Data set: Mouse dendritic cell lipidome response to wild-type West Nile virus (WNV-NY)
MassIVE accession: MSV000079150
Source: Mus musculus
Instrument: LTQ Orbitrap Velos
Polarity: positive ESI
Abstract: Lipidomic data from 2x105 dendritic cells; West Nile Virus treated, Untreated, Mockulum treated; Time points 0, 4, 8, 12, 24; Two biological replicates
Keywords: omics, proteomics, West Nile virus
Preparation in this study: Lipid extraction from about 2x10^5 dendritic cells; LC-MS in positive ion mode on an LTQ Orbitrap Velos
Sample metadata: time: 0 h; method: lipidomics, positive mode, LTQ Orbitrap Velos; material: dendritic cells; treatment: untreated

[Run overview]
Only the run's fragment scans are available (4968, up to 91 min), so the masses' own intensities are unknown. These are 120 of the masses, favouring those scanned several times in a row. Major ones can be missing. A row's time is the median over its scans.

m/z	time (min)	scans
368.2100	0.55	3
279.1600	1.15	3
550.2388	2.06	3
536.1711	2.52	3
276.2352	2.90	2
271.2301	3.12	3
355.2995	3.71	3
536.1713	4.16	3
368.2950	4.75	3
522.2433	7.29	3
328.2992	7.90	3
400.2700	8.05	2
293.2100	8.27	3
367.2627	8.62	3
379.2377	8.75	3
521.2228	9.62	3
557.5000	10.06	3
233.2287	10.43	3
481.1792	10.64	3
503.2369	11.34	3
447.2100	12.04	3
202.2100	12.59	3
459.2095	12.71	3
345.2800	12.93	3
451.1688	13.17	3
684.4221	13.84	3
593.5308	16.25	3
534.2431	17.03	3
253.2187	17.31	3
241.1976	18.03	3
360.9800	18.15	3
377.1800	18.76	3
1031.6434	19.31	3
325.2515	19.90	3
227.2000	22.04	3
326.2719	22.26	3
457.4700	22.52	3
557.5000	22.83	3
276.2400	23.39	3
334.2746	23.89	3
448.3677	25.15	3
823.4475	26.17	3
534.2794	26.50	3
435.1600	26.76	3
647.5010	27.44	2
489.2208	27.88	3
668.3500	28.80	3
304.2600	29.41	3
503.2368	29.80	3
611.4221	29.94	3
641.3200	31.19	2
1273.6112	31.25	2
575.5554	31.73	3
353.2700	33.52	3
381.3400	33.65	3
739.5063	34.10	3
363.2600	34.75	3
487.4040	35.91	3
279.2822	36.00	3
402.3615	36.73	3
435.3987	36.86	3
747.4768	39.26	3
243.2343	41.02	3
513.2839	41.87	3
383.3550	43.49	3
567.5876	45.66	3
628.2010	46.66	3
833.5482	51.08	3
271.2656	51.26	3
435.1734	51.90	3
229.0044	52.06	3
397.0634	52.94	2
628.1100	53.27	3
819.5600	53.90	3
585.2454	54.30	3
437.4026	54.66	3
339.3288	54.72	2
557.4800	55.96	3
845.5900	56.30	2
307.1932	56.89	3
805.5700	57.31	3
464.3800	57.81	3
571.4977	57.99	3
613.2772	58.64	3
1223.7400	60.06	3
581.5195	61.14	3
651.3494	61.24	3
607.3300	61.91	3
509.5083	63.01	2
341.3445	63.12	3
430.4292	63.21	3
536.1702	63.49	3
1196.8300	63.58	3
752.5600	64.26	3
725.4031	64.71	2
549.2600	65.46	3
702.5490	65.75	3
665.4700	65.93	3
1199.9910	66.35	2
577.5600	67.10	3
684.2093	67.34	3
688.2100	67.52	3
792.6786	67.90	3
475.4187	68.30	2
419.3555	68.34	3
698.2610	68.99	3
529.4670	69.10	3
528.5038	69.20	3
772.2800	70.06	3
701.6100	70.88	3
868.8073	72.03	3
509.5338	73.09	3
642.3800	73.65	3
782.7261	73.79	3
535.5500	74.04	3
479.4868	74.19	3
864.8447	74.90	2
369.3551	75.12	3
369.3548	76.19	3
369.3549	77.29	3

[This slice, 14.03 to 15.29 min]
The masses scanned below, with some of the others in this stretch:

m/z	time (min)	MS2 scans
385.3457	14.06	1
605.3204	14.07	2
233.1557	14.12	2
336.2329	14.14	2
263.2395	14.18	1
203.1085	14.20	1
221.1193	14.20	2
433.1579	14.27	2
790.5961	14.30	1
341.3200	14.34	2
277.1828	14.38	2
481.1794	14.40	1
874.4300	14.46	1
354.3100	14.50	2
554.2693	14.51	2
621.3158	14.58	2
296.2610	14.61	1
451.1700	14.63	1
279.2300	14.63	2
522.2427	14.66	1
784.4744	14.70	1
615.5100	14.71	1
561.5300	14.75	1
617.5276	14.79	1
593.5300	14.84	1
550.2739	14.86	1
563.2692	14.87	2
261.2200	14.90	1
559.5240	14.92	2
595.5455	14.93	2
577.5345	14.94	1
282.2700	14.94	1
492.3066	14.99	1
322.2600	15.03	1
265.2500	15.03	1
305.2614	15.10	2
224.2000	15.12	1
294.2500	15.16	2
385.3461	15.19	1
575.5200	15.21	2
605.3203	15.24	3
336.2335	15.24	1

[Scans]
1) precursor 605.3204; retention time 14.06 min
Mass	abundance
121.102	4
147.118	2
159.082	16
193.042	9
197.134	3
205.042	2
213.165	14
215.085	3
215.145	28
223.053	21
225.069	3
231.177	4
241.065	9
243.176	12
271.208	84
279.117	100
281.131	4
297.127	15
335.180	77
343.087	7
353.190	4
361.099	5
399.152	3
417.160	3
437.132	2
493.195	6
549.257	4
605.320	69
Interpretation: Fragments: 335.180 C19H28O3P+, 279.117 C15H20O3P+, 271.208 C19H27O+, 215.145 C15H19O+. Neutral formula C33H50O6P2 ([M+H]+); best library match Bis (2,4-di-tert-butylphenyl) pentaerythritol diphosphite, SMILES c1(C(C)(C)C)cc(C(C)(C)C)ccc1OP1OCC2(COP(Oc3ccc(C(C)(C)C)cc3C(C)(C)C)OC2)CO1.

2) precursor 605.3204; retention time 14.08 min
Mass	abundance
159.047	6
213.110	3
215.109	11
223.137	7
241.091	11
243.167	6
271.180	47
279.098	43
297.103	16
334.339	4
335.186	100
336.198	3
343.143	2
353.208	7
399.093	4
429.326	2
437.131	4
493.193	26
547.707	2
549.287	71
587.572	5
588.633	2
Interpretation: The ion is C33H51O6P2+. A better scan would help confirm this.

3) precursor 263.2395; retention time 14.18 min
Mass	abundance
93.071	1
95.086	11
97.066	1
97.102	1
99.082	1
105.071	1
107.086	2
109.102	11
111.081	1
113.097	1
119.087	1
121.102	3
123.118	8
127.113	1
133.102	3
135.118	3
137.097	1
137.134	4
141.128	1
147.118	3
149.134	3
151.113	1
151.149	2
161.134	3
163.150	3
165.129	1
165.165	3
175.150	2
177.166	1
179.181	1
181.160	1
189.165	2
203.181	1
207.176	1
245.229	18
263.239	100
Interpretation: Fragments: 245.229 C18H29+, 123.118 C9H15+, 109.102 C8H13+, 95.086 C7H11+. The ion is C18H31O+. (p = 1.00)

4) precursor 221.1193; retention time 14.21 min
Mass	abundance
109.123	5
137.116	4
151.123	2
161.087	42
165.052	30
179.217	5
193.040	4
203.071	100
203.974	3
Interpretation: The ion is C13H17O3+. Another ion of the same compound would help confirm this. Much of the strong signal is not assigned to this ion.

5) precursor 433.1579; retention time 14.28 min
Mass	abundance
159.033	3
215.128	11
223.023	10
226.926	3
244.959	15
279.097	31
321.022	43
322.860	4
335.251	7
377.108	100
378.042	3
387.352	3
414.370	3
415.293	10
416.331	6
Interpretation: Ranked ion formulas (unconfirmed): C20H25N4O5S+ 0.16.

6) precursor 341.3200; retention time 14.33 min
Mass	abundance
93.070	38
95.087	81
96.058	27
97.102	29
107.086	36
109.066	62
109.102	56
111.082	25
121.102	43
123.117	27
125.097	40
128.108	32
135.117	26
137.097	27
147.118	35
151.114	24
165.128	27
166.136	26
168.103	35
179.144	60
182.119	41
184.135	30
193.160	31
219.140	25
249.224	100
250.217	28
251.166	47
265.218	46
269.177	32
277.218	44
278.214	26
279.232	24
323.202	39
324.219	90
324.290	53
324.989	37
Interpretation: Small ions: 125.097 C8H13O+, 121.102 C9H13+, 109.102 C8H13+, 109.066 C7H9O+, 95.087 C7H11+.

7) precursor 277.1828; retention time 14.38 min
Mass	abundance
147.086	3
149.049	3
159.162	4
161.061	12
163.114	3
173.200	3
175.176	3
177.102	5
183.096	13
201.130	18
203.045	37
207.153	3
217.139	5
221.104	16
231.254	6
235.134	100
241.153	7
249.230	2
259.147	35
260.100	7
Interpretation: Tentative composition C17H25O3+. (p = 0.61)

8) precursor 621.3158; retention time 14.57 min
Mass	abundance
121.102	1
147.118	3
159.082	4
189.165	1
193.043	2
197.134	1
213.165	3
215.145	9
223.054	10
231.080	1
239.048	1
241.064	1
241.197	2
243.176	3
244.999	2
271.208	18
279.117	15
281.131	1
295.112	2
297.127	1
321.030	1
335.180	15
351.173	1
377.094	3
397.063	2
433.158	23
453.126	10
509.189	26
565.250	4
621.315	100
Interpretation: Fragments: 509.189 C25H35O7P2+, 453.126 C21H27O7P2+, 433.158 C19H31O7P2+, 335.180 C19H28O3P+, 279.117 C15H20O3P+, 271.208 C19H27O+. Likely formula C33H50O7P2 ([M+H]+, ion C33H51O7P2+). (p = 0.96)

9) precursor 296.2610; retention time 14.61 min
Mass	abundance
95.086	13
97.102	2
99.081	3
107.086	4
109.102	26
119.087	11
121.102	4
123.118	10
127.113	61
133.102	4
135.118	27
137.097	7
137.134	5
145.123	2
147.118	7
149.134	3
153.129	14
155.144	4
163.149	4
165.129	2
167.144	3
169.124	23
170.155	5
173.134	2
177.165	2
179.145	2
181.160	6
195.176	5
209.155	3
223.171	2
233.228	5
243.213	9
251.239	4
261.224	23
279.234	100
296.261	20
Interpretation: Fragments: 279.234 C18H31O2+, 261.224 C18H29O+, 169.124 C10H17O2+, 135.118 C10H15+, 127.113 C8H15O+, 109.102 C8H13+. The ion is C18H34NO2+. (p = 0.98)

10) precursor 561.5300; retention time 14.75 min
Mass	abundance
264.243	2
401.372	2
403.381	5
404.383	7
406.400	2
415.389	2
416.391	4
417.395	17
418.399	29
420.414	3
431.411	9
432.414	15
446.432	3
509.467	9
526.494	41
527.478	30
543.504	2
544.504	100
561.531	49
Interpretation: Neutral losses: NH3 to 544.504, H2O + NH3 to 526.494.

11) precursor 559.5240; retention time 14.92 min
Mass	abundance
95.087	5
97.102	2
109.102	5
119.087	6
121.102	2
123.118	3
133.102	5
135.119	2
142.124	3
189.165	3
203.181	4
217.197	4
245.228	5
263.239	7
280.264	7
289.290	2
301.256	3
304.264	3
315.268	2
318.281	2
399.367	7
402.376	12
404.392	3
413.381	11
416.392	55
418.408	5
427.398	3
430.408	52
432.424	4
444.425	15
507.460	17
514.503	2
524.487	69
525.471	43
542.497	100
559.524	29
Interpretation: Fragment formulas: 542.497 C36H64NO2+, 524.487 C36H62NO+, 444.425 C30H54NO+, 430.408 C29H52NO+, 416.392 C28H50NO+, 402.376 C27H48NO+. Tentative composition C36H67N2O2+. (p = 0.81)

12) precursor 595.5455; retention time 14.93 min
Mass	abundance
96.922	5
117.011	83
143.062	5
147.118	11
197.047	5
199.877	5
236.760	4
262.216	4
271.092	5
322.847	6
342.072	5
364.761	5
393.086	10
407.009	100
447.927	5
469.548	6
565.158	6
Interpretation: Small ions: 147.118 C11H15+, 143.062 C9H7N2+.

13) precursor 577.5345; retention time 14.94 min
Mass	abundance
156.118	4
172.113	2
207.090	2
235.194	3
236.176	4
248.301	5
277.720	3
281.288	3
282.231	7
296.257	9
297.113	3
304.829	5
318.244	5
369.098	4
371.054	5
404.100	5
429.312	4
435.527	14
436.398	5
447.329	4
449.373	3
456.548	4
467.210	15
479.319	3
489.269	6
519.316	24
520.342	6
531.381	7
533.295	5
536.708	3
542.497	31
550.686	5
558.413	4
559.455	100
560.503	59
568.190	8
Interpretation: Tentative composition C36H69N2O3+. Another ion of the same compound would help confirm this. Much of the strong signal is not assigned to this ion.

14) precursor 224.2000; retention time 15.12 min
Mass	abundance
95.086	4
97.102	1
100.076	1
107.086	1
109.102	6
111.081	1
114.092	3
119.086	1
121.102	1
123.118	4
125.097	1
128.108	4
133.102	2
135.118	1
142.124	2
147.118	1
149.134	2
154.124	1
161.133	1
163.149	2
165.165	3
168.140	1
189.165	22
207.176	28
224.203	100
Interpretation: Assigned ions: 207.176 C14H23O+, 189.165 C14H21+. Tentatively the lipid FA 14:2 amide (C14H25NO, [M+H]+). (p = 0.62)

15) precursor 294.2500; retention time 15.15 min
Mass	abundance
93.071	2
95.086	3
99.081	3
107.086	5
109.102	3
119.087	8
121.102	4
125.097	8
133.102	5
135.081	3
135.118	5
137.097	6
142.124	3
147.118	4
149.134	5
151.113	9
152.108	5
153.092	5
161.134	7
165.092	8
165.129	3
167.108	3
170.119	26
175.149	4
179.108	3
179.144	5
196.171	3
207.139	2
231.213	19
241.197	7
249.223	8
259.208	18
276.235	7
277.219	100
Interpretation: No confident match or formula.

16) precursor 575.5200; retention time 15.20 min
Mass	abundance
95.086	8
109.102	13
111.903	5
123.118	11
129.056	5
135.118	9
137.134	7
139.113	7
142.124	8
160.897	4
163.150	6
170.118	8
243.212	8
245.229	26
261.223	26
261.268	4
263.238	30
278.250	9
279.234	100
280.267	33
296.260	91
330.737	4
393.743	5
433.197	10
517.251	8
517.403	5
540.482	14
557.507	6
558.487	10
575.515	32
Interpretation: Peaks explained: 296.260 C18H34NO2+, 280.267 C18H34NO+, 279.234 C18H31O2+, 263.238 C18H31O+, 261.223 C18H29O+, 245.229 C18H29+. Tentative composition C36H67N2O3+. (p = 0.63)

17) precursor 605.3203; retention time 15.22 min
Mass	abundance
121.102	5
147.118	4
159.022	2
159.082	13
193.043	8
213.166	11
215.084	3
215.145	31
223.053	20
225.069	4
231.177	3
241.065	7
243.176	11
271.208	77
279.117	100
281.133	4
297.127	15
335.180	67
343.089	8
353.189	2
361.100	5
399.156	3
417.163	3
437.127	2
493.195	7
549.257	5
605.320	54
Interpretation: Assigned product ions: 279.117 C15H20O3P+, 271.208 C19H27O+. Bis (2,4-di-tert-butylphenyl) pentaerythritol diphosphite, C33H50O6P2, [M+H]+, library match (level 2). SMILES CC(C)(C)c1ccc(OP2OCC3(CO2)COP(Oc2ccc(C(C)(C)C)cc2C(C)(C)C)OC3)c(C(C)(C)C)c1

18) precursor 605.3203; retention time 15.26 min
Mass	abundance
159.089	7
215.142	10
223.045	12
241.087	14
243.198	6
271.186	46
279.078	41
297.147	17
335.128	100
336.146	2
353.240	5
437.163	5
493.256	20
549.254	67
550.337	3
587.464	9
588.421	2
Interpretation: The ion is C33H51O6P2+. A better scan would help confirm this.

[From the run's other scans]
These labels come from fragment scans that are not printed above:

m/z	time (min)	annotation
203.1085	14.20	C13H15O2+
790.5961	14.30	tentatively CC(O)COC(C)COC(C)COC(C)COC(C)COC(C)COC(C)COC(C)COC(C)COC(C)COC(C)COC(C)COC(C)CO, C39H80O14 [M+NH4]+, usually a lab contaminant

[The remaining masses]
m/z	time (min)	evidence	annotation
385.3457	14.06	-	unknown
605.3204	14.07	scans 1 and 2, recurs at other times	putatively Bis (2,4-di-tert-butylphenyl) pentaerythritol diphosphite, C33H50O6P2 [M+H]+, usually a lab contaminant (perhaps background, or a peak's tail)
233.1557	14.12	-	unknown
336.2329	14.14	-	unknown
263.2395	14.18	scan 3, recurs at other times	C18H31O+ (perhaps background, or a peak's tail)
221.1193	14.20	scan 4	probably C13H17O3+ (the spectrum may be mixed)
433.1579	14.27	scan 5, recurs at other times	unknown (perhaps background, or a peak's tail)
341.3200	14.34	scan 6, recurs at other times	unknown (perhaps background, or a peak's tail)
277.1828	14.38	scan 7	tentatively C17H25O3+
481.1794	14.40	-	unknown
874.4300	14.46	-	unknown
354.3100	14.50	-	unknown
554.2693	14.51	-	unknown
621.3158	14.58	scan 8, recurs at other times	probably C33H50O7P2 [M+H]+ (perhaps background, or a peak's tail)
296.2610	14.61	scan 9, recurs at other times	C18H34NO2+ (perhaps background, or a peak's tail)
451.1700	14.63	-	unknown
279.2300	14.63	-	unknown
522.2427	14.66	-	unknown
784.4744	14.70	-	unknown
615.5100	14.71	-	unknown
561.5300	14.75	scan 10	unknown
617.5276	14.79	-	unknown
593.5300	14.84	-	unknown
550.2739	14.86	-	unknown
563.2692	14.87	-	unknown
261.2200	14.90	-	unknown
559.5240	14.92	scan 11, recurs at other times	tentatively C36H67N2O2+ (perhaps background, or a peak's tail)
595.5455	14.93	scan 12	unknown
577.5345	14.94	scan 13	tentatively C36H69N2O3+ (the spectrum may be mixed)
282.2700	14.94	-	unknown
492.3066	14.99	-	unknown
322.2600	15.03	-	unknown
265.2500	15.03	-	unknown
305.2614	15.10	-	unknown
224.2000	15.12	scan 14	tentatively FA 14:2 amide, C14H25NO [M+H]+
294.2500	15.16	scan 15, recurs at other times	unknown (perhaps background, or a peak's tail)
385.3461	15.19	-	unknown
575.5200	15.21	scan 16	tentatively C36H67N2O3+
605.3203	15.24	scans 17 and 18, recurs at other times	putatively Bis (2,4-di-tert-butylphenyl) pentaerythritol diphosphite, C33H50O6P2 [M+H]+, usually a lab contaminant (perhaps background, or a peak's tail)
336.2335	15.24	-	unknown